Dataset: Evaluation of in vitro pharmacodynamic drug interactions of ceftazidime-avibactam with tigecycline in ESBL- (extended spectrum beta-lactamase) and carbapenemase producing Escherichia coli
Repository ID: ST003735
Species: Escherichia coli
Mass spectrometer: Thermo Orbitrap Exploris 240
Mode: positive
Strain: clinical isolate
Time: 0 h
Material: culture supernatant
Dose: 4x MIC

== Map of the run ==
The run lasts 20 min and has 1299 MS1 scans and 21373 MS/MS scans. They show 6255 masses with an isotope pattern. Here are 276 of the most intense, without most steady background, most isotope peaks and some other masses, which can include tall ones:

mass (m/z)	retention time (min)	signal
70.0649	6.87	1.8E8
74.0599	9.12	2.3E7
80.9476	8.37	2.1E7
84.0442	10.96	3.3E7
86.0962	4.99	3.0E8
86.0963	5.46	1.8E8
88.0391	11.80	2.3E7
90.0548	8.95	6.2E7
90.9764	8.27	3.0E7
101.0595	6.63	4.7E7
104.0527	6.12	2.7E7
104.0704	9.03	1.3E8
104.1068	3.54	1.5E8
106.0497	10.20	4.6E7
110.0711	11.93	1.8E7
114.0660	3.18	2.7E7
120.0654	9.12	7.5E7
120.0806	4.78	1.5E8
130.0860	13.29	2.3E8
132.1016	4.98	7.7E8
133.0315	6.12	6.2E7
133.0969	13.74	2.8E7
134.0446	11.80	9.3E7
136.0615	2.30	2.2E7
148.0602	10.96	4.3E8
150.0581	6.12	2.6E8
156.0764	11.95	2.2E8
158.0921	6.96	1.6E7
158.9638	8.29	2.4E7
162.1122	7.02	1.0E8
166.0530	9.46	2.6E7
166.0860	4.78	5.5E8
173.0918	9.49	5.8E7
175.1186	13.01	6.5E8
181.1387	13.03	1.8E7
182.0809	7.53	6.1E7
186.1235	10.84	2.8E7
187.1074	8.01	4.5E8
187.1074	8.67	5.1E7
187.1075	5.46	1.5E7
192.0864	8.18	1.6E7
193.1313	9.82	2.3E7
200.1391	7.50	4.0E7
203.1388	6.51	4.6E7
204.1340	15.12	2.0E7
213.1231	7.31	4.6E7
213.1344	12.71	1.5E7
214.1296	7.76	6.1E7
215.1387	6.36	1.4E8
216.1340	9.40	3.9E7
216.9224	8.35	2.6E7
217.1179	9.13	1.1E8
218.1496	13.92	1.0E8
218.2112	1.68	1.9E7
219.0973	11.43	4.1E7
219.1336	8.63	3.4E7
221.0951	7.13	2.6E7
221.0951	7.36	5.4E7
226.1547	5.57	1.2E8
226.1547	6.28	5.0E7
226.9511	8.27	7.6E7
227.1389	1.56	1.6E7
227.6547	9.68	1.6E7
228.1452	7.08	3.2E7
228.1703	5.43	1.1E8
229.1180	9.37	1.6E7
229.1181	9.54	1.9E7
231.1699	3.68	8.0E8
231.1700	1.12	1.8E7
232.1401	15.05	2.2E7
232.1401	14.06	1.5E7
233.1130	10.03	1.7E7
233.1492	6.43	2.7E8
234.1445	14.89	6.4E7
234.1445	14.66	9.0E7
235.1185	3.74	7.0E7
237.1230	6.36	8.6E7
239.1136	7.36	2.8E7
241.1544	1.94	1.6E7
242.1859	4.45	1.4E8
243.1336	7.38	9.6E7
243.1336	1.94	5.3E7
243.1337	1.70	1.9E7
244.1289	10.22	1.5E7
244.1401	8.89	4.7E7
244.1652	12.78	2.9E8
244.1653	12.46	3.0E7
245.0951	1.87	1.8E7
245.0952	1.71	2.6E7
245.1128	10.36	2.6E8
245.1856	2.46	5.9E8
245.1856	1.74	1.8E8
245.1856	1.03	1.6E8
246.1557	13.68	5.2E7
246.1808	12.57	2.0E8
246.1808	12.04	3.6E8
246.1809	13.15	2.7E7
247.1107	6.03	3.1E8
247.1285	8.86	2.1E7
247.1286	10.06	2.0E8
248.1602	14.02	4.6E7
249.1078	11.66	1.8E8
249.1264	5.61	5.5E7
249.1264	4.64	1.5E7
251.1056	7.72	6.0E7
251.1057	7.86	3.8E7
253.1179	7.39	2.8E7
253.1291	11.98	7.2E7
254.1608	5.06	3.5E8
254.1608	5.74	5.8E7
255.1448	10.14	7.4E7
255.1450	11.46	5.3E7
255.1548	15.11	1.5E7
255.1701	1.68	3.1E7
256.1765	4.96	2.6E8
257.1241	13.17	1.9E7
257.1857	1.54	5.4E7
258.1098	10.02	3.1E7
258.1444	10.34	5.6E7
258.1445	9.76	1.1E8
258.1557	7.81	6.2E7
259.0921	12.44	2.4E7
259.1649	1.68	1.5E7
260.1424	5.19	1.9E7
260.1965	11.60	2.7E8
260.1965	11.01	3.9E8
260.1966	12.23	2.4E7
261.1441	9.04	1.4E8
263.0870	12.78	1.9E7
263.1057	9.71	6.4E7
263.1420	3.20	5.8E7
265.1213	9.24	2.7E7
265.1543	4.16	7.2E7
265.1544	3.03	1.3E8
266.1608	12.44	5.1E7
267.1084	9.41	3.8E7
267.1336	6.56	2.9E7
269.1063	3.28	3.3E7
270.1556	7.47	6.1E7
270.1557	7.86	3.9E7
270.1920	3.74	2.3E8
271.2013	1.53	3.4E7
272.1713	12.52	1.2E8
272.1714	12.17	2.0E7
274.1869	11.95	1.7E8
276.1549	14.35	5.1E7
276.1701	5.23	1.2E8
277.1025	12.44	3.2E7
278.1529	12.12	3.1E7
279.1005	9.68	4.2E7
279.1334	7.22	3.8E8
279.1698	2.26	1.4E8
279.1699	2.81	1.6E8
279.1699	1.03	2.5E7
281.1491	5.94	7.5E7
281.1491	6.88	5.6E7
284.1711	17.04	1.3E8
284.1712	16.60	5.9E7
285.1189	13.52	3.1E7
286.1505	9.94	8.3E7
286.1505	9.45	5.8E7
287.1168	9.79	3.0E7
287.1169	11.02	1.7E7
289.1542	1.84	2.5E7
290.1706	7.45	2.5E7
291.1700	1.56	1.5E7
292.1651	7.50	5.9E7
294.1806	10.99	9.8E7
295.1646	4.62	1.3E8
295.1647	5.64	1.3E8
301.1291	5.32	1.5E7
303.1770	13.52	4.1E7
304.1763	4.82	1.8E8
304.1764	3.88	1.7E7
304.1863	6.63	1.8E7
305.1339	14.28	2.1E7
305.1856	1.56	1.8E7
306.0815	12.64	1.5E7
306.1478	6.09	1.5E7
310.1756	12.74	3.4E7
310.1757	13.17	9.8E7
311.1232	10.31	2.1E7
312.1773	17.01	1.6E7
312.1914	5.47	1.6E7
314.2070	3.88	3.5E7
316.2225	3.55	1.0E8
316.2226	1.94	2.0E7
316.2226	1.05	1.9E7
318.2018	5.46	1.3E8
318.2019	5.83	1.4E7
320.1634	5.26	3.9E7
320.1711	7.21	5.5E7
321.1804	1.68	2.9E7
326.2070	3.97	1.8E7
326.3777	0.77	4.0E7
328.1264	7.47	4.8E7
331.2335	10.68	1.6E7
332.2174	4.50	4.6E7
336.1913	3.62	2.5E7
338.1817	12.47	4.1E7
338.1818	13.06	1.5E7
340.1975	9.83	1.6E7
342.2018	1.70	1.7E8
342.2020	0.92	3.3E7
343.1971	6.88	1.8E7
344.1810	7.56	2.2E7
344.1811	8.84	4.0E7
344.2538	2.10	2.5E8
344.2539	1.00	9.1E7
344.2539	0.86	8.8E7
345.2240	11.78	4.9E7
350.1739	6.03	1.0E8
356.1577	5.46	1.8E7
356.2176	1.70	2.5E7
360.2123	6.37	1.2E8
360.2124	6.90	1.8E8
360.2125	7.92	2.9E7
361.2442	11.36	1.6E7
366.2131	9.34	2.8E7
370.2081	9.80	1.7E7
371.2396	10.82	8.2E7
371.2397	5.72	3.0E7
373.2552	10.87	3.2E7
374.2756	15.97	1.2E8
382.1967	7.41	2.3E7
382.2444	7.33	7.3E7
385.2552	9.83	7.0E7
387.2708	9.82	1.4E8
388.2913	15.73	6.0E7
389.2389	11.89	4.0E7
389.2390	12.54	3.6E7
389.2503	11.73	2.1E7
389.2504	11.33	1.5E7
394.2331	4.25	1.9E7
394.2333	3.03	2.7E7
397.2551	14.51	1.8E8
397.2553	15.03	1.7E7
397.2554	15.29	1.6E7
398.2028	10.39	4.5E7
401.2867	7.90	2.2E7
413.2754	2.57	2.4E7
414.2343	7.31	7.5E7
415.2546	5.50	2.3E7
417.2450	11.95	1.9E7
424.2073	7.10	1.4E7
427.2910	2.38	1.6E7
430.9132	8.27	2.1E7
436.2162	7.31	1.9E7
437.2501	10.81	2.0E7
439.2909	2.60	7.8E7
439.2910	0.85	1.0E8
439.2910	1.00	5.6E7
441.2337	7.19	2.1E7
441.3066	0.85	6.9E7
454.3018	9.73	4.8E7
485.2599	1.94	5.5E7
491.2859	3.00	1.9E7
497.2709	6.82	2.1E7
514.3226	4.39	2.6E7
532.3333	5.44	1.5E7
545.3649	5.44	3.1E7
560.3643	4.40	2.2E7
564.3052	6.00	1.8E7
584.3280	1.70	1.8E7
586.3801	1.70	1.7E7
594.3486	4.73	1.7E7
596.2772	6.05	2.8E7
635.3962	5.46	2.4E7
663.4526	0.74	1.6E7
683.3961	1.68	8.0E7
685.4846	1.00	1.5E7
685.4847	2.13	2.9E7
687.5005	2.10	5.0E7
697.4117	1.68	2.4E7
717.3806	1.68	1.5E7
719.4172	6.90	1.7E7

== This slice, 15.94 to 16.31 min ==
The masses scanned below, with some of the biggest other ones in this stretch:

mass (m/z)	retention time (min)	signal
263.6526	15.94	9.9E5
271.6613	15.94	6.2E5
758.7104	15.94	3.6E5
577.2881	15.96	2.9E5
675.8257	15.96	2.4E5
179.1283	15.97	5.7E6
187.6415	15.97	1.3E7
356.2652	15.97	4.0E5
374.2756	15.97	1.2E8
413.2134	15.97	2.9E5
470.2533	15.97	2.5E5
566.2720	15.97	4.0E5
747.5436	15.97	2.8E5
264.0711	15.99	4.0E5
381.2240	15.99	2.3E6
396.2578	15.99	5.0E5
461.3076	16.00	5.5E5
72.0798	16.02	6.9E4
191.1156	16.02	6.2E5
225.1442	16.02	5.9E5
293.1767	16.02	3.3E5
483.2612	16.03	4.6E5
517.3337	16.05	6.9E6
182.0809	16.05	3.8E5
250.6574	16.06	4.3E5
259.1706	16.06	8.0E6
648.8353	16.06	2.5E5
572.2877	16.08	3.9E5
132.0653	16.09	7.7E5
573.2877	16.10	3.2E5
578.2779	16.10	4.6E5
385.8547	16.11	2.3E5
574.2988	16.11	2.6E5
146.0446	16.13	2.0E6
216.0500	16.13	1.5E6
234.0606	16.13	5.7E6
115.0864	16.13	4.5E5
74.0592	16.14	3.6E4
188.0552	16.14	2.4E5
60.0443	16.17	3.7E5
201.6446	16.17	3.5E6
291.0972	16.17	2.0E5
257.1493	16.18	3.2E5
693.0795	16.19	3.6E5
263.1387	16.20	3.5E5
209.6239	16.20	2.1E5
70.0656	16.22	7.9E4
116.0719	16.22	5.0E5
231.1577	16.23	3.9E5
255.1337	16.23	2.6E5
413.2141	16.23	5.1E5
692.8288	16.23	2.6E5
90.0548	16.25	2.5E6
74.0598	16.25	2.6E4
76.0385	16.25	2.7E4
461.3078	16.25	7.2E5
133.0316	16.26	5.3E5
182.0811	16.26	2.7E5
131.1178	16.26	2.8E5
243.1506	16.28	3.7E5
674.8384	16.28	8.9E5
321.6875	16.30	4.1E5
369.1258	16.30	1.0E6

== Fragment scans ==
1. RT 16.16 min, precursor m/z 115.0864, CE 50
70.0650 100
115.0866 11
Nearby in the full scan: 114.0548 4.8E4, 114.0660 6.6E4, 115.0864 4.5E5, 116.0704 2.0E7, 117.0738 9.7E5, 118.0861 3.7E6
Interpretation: The ion is C5H11N2O+. A better scan would help confirm this. (p = 0.98).
Peaks:
  m/z 115.0866 C5H11N2O+ precursor
  m/z 70.0650 C4H8N+ (CH3NO lost)

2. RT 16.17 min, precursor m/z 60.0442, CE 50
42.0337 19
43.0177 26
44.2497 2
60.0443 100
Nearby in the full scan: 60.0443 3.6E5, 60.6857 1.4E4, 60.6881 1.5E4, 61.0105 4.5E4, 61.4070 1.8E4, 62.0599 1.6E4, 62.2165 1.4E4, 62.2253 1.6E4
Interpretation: The ion is C2H6NO+. May be an in-source fragment. (p = 1.00).
Peaks:
  m/z 60.0443 C2H6NO+ precursor
  m/z 43.0177 C2H3O+ (NH3 lost)
  m/z 42.0337 C2H4N+ (H2O lost)

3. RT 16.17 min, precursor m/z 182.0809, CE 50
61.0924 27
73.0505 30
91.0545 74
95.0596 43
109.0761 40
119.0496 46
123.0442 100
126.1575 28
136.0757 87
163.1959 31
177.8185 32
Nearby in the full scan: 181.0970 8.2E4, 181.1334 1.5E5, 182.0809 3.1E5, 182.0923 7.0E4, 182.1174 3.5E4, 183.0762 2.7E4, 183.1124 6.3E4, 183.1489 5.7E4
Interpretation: C9H12NO3+; most likely C9H11NO3 as [M+H]+. No structure assigned. A better scan would help confirm this. (p = 0.78).
Peaks:
  m/z 136.0757 C8H10NO+ (CH2O2 lost)
  m/z 123.0442 C7H7O2+ (C2H5NO lost)
  m/z 119.0496 C8H7O+ (CH5NO2 lost)
  m/z 91.0545 C7H7+ (C2H5NO3 lost)
Structure candidates for C9H11NO3 [M+H]+, most likely first:
  Tyrosine, NC(Cc1ccc(O)cc1)C(=O)O 39%
  o-Tyrosine, NC(Cc1ccccc1O)C(=O)O 3%
  3-Hydroxyphenylalanine, NC(Cc1cccc(O)c1)C(=O)O 3%
  something else 55%

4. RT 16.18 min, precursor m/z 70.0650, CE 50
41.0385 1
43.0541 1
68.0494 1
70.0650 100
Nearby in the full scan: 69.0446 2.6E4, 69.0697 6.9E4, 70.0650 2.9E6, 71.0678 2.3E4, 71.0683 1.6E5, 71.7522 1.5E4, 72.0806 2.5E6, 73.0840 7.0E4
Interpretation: The ion is C4H8N+. (p = 0.99).
Peaks:
  m/z 70.0650 C4H8N+ precursor
  m/z 43.0541 C3H7+ (HCN lost)
  m/z 41.0385 C3H5+ (CH3N lost)

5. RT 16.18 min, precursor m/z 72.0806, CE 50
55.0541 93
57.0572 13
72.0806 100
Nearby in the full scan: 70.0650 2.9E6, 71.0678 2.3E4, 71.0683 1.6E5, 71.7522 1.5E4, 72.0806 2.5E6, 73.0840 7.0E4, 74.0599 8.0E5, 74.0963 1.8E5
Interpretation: The ion is C4H10N+. May be an in-source fragment. (p = 1.00).
Peaks:
  m/z 72.0806 C4H10N+ precursor
  m/z 55.0541 C4H7+ (NH3 lost)

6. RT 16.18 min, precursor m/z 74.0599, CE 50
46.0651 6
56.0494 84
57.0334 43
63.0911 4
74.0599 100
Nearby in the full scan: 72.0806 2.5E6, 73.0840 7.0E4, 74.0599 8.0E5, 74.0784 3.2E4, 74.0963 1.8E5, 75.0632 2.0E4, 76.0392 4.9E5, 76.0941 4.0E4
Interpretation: The ion is C3H8NO+. May be an in-source fragment. (p = 1.00).
Peaks:
  m/z 74.0599 C3H8NO+ precursor
  m/z 57.0334 C3H5O+ (NH3 lost)
  m/z 56.0494 C3H6N+ (H2O lost)
  m/z 46.0651 C2H8N+ (CO lost)

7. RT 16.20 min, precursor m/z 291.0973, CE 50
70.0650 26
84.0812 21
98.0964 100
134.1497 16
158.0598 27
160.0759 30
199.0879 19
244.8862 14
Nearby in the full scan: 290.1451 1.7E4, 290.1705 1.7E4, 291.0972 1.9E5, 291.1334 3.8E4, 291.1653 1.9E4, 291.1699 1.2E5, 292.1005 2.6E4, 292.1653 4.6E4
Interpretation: Tentative composition C14H15N2O5+.

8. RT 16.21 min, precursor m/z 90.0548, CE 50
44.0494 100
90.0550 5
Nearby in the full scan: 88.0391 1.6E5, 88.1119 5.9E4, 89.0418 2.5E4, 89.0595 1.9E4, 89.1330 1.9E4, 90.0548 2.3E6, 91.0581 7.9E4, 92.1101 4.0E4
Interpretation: [M+H]+ of C3H7NO2; best candidate, uncertain: Alanine, CC(N)C(=O)O. (p = 0.51).
Peaks:
  m/z 90.0550 C3H8NO2+ precursor
  m/z 44.0494 C2H6N+ (CH2O2 lost)
Structure candidates for C3H7NO2 [M+H]+, most likely first:
  Alanine, CC(N)C(=O)O 51%
  Sarcosine, CNCC(=O)O 13%
  something else 36%

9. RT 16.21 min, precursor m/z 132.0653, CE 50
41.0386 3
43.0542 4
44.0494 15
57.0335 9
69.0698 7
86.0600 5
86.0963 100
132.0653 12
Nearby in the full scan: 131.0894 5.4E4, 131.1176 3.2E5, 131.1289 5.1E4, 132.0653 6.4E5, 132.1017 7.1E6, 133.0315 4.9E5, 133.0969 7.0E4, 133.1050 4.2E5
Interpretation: The ion is C5H10NO3+. Some main peaks are unassigned, so the spectrum may be mixed. The spectrum may be mixed.

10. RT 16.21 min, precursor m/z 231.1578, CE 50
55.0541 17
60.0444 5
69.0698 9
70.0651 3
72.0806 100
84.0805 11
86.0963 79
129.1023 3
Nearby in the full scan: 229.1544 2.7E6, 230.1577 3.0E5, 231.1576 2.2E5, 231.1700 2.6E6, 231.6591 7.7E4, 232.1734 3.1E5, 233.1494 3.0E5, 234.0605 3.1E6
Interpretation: Small ions: 86.0963 C5H12N+, 84.0805 C5H10N+, 72.0806 C4H10N+, 69.0698 C5H9+, 55.0541 C4H7+. Often a marker: 86.0963 (leucine or isoleucine immonium); isomers are possible. The spectrum may be mixed.

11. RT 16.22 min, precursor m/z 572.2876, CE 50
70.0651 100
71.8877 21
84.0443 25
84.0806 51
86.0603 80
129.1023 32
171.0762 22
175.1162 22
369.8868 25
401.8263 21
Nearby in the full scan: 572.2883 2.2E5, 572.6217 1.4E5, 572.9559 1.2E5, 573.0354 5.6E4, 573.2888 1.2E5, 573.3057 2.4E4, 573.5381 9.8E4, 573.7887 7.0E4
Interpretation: Small ions: 171.0762 C7H11N2O3+, 129.1023 C6H13N2O+, 86.0603 C4H8NO+, 84.0806 C5H10N+, 84.0443 C4H6NO+, 70.0651 C4H8N+. Often a marker: 84.0806 (lysine or pipecolate immonium), 84.0443 (glutamate or glutamine fragment), 70.0651 (proline immonium); isomers are possible.

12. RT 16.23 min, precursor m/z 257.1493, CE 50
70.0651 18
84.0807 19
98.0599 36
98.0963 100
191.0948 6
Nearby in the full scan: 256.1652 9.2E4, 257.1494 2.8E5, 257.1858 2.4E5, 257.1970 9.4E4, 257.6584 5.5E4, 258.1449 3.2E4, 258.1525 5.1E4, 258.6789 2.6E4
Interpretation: C12H21N2O4+; most likely C12H20N2O4 as [M+H]+. No structure assigned. (p = 0.75) The spectrum may be mixed.
Peaks:
  m/z 98.0963 C6H12N+ (C6H9NO4 lost)
  m/z 98.0599 C5H8NO+ (C7H13NO3 lost)
  m/z 84.0807 C5H10N+ (C7H11NO4 lost)
  m/z 70.0651 C4H8N+ (C8H13NO4 lost)
Structure candidates for C12H20N2O4 [M+H]+, most likely first:
  CCC(C)C(NC(=O)CN1CCCC1=O)C(=O)O 10%
  CC(C)CC(NC(=O)C1CCCN1C=O)C(=O)O (in silico) 6%
  CCC(C)C(NC(=O)C1CCCN1C=O)C(=O)O (in silico) 5%
  CC(C)CC(NC(=O)CN1CCCC1=O)C(=O)O 3%
  something else 76%

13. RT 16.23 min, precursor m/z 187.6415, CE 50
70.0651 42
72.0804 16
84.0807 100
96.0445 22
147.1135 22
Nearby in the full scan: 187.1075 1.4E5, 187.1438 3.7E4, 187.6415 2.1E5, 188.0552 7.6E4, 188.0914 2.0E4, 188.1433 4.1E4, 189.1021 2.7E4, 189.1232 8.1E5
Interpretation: Unassigned.

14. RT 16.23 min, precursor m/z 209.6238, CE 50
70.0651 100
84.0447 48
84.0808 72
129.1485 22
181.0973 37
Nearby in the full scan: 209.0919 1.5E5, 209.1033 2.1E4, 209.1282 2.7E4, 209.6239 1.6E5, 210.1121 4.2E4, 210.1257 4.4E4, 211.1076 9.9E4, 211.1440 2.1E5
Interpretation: Unknown.

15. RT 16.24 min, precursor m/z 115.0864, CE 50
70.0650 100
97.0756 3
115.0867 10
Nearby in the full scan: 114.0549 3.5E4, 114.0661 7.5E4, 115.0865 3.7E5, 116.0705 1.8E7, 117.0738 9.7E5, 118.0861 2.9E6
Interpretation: The ion is C5H11N2O+. (p = 1.00). Likely class: Carboxylic acids and derivatives.
Peaks:
  m/z 115.0867 C5H11N2O+ precursor
  m/z 70.0650 C4H8N+ (CH3NO lost)
Structure candidates, most likely first:
  3-aminopiperidin-2-one, NC1CCCNC1=O as [M+H]+ 27%
  Ornithine, NCCCC(N)C(=O)O as [M+H-H2O]+ 27%
  prolinamide, NC(=O)C1CCCN1 as [M+H]+ 7%
  something else 39%

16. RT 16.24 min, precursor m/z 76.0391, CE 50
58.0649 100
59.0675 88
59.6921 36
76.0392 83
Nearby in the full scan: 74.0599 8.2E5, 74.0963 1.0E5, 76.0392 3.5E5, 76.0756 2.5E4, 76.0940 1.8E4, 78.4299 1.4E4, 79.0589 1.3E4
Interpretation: Tentative composition C2H6NO2+. Some main peaks are unassigned, so the spectrum may be mixed.

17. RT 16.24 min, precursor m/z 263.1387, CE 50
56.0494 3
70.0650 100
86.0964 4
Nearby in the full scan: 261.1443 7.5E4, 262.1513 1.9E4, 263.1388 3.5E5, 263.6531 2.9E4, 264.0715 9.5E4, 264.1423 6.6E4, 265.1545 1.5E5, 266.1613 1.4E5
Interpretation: Tentative composition C14H19N2O3+. (p = 0.80).
Peaks:
  m/z 86.0964 C5H12N+ (C9H7NO3 lost)
  m/z 70.0650 C4H8N+ (C10H11NO3 lost)

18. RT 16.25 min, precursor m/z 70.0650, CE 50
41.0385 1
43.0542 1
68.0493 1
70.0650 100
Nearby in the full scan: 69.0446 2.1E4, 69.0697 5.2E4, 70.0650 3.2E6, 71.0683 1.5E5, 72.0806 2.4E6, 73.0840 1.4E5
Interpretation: The ion is C4H8N+. (p = 0.99).
Peaks:
  m/z 70.0650 C4H8N+ precursor
  m/z 43.0542 C3H7+ (HCN lost)
  m/z 41.0385 C3H5+ (CH3N lost)

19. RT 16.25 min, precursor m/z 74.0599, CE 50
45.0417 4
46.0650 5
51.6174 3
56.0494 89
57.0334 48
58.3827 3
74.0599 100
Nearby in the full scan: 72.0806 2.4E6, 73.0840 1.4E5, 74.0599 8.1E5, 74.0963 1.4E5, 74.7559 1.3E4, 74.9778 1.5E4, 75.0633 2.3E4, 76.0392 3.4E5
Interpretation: C3H8NO+; most likely C3H7NO as [M+H]+. No structure assigned. (p = 0.89).
Peaks:
  m/z 74.0599 C3H8NO+ precursor
  m/z 57.0334 C3H5O+ (NH3 lost)
  m/z 56.0494 C3H6N+ (H2O lost)
  m/z 46.0650 C2H8N+ (CO lost)
Structure candidates for C3H7NO [M+H]+, most likely first:
  Aminoacetone, CC(=O)CN 39%
  Propanamide, CCC(N)=O 9%
  2-aminoprop-2-en-1-ol, C=C(N)CO 3%
  something else 49%

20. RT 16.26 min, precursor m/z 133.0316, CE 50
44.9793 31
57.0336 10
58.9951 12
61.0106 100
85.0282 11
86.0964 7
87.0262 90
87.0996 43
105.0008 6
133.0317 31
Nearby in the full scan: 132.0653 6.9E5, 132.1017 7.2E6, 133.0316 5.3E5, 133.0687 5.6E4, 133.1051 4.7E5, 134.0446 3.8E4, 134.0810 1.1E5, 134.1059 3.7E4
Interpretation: C5H9O2S+; most likely C5H8O2S as [M+H]+. No structure assigned. (p = 0.73) The spectrum may be mixed.
Peaks:
  m/z 133.0317 C5H9O2S+ precursor
  m/z 105.0008 C3H5O2S+ (C2H4 lost)
  m/z 87.0262 C4H7S+ (CH2O2 lost)
  m/z 85.0282 C4H5O2+ (CH4S lost)
  m/z 61.0106 C2H5S+ (C3H4O2 lost)
  m/z 58.9951 C2H3S+ (C3H6O2 lost)
  m/z 57.0336 C3H5O+ (C2H4OS lost)
  m/z 44.9793 CHS+ (C4H8O2 lost)
Structure candidates for C5H8O2S [M+H]+, most likely first:
  3-methylsulfanyloxolan-2-one, CSC1CCOC1=O 19%
  something else 81%

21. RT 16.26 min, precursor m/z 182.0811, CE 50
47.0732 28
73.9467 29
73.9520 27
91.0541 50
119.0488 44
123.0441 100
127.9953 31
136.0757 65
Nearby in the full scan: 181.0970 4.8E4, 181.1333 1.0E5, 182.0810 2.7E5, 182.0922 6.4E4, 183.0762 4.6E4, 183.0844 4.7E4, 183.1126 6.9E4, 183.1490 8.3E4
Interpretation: [M+H]+ of C9H11NO3, probably Tyrosine, NC(Cc1ccc(O)cc1)C(=O)O. (p = 0.86).
Peaks:
  m/z 136.0757 C8H10NO+ tyrosine immonium
  m/z 123.0441 C7H7O2+ (C2H5NO lost)
  m/z 119.0488 C8H7O+ (CH5NO2 lost)
  m/z 91.0541 C7H7+ benzyl/tropylium
Structure candidates for C9H11NO3 [M+H]+, most likely first:
  Tyrosine, NC(Cc1ccc(O)cc1)C(=O)O 86%
  something else 14%

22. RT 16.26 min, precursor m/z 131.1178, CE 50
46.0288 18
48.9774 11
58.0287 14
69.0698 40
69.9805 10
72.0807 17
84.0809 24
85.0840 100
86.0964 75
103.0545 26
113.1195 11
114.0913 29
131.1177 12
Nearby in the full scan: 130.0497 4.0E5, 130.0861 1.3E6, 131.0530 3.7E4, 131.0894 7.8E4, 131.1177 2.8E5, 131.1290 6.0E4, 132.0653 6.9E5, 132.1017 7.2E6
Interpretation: The ion is C6H15N2O+. (p = 1.00). Likely class: Carboxylic acids and derivatives.
Peaks:
  m/z 131.1177 C6H15N2O+ precursor
  m/z 114.0913 C6H12NO+ (NH3 lost)
  m/z 86.0964 C5H12N+ (CH3NO lost)
  m/z 84.0809 C5H10N+ (CH5NO lost)
  m/z 72.0807 C4H10N+ (C2H5NO lost)
  m/z 69.0698 C5H9+ (CH6N2O lost)
  m/z 58.0287 C2H4NO+ (C4H11N lost)
  m/z 46.0288 CH4NO+ (C5H11N lost)

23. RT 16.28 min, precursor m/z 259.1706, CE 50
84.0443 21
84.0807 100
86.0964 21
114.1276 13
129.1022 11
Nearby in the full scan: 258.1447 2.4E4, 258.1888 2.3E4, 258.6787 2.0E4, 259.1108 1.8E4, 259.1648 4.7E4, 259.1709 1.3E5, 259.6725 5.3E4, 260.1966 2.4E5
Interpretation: Not annotated.

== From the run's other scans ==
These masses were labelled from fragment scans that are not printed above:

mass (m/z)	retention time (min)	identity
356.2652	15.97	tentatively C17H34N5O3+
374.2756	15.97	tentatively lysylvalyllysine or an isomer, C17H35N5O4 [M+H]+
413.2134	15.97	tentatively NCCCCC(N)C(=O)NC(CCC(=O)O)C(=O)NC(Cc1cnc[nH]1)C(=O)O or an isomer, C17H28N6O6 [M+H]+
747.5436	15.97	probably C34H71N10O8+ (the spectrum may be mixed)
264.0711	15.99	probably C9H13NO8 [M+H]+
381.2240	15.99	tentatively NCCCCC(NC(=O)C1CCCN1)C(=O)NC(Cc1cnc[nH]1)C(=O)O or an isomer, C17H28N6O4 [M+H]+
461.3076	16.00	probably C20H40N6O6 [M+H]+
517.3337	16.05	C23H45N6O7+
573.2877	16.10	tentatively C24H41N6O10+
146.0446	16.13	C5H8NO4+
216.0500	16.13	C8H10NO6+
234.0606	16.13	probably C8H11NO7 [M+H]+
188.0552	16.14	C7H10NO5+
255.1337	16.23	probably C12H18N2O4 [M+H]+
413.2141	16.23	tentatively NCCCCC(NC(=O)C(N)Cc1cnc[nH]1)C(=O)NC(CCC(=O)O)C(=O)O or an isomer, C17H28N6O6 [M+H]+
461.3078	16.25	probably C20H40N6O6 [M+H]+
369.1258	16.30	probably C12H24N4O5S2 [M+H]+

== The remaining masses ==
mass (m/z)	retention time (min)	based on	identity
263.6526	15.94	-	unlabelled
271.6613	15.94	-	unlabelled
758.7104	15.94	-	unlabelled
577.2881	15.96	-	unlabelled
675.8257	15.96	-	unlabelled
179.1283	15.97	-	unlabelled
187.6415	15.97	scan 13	unlabelled
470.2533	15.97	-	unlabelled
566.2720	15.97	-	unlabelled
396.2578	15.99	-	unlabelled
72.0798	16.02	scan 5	C4H10N+
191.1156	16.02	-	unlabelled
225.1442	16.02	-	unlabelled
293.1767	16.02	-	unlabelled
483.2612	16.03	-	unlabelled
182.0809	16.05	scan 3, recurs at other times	probably C9H11NO3 [M+H]+ (perhaps background, or a peak's tail)
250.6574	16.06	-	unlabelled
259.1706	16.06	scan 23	unlabelled
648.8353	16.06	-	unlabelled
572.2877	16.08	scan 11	unlabelled
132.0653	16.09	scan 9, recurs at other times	probably C5H10NO3+ (the spectrum may be mixed) (perhaps background, or a peak's tail)
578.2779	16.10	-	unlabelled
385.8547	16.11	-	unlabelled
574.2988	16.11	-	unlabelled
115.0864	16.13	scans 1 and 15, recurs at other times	probably C5H11N2O+ (perhaps background, or a peak's tail)
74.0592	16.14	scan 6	C3H8NO+
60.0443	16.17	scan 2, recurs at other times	C2H6NO+ (perhaps background, or a peak's tail)
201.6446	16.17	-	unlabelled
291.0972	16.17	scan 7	tentatively C14H15N2O5+
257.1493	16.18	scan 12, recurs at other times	probably C12H20N2O4 [M+H]+ (the spectrum may be mixed) (perhaps background, or a peak's tail)
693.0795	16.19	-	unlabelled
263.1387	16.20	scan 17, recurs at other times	tentatively C14H19N2O3+ (perhaps background, or a peak's tail)
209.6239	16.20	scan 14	unlabelled
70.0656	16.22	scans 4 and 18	C4H8N+
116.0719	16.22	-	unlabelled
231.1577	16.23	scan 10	unlabelled
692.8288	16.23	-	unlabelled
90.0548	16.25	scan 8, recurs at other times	tentatively Alanine, C3H7NO2 [M+H]+ (perhaps background, or a peak's tail)
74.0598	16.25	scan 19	probably C3H7NO [M+H]+
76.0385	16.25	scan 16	tentatively C2H6NO2+ (the spectrum may be mixed)
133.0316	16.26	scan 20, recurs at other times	probably C5H8O2S [M+H]+ (the spectrum may be mixed) (perhaps background, or a peak's tail)
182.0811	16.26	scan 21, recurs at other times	likely Tyrosine, C9H11NO3 [M+H]+ (perhaps background, or a peak's tail)
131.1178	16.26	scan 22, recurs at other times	C6H15N2O+ (perhaps background, or a peak's tail)
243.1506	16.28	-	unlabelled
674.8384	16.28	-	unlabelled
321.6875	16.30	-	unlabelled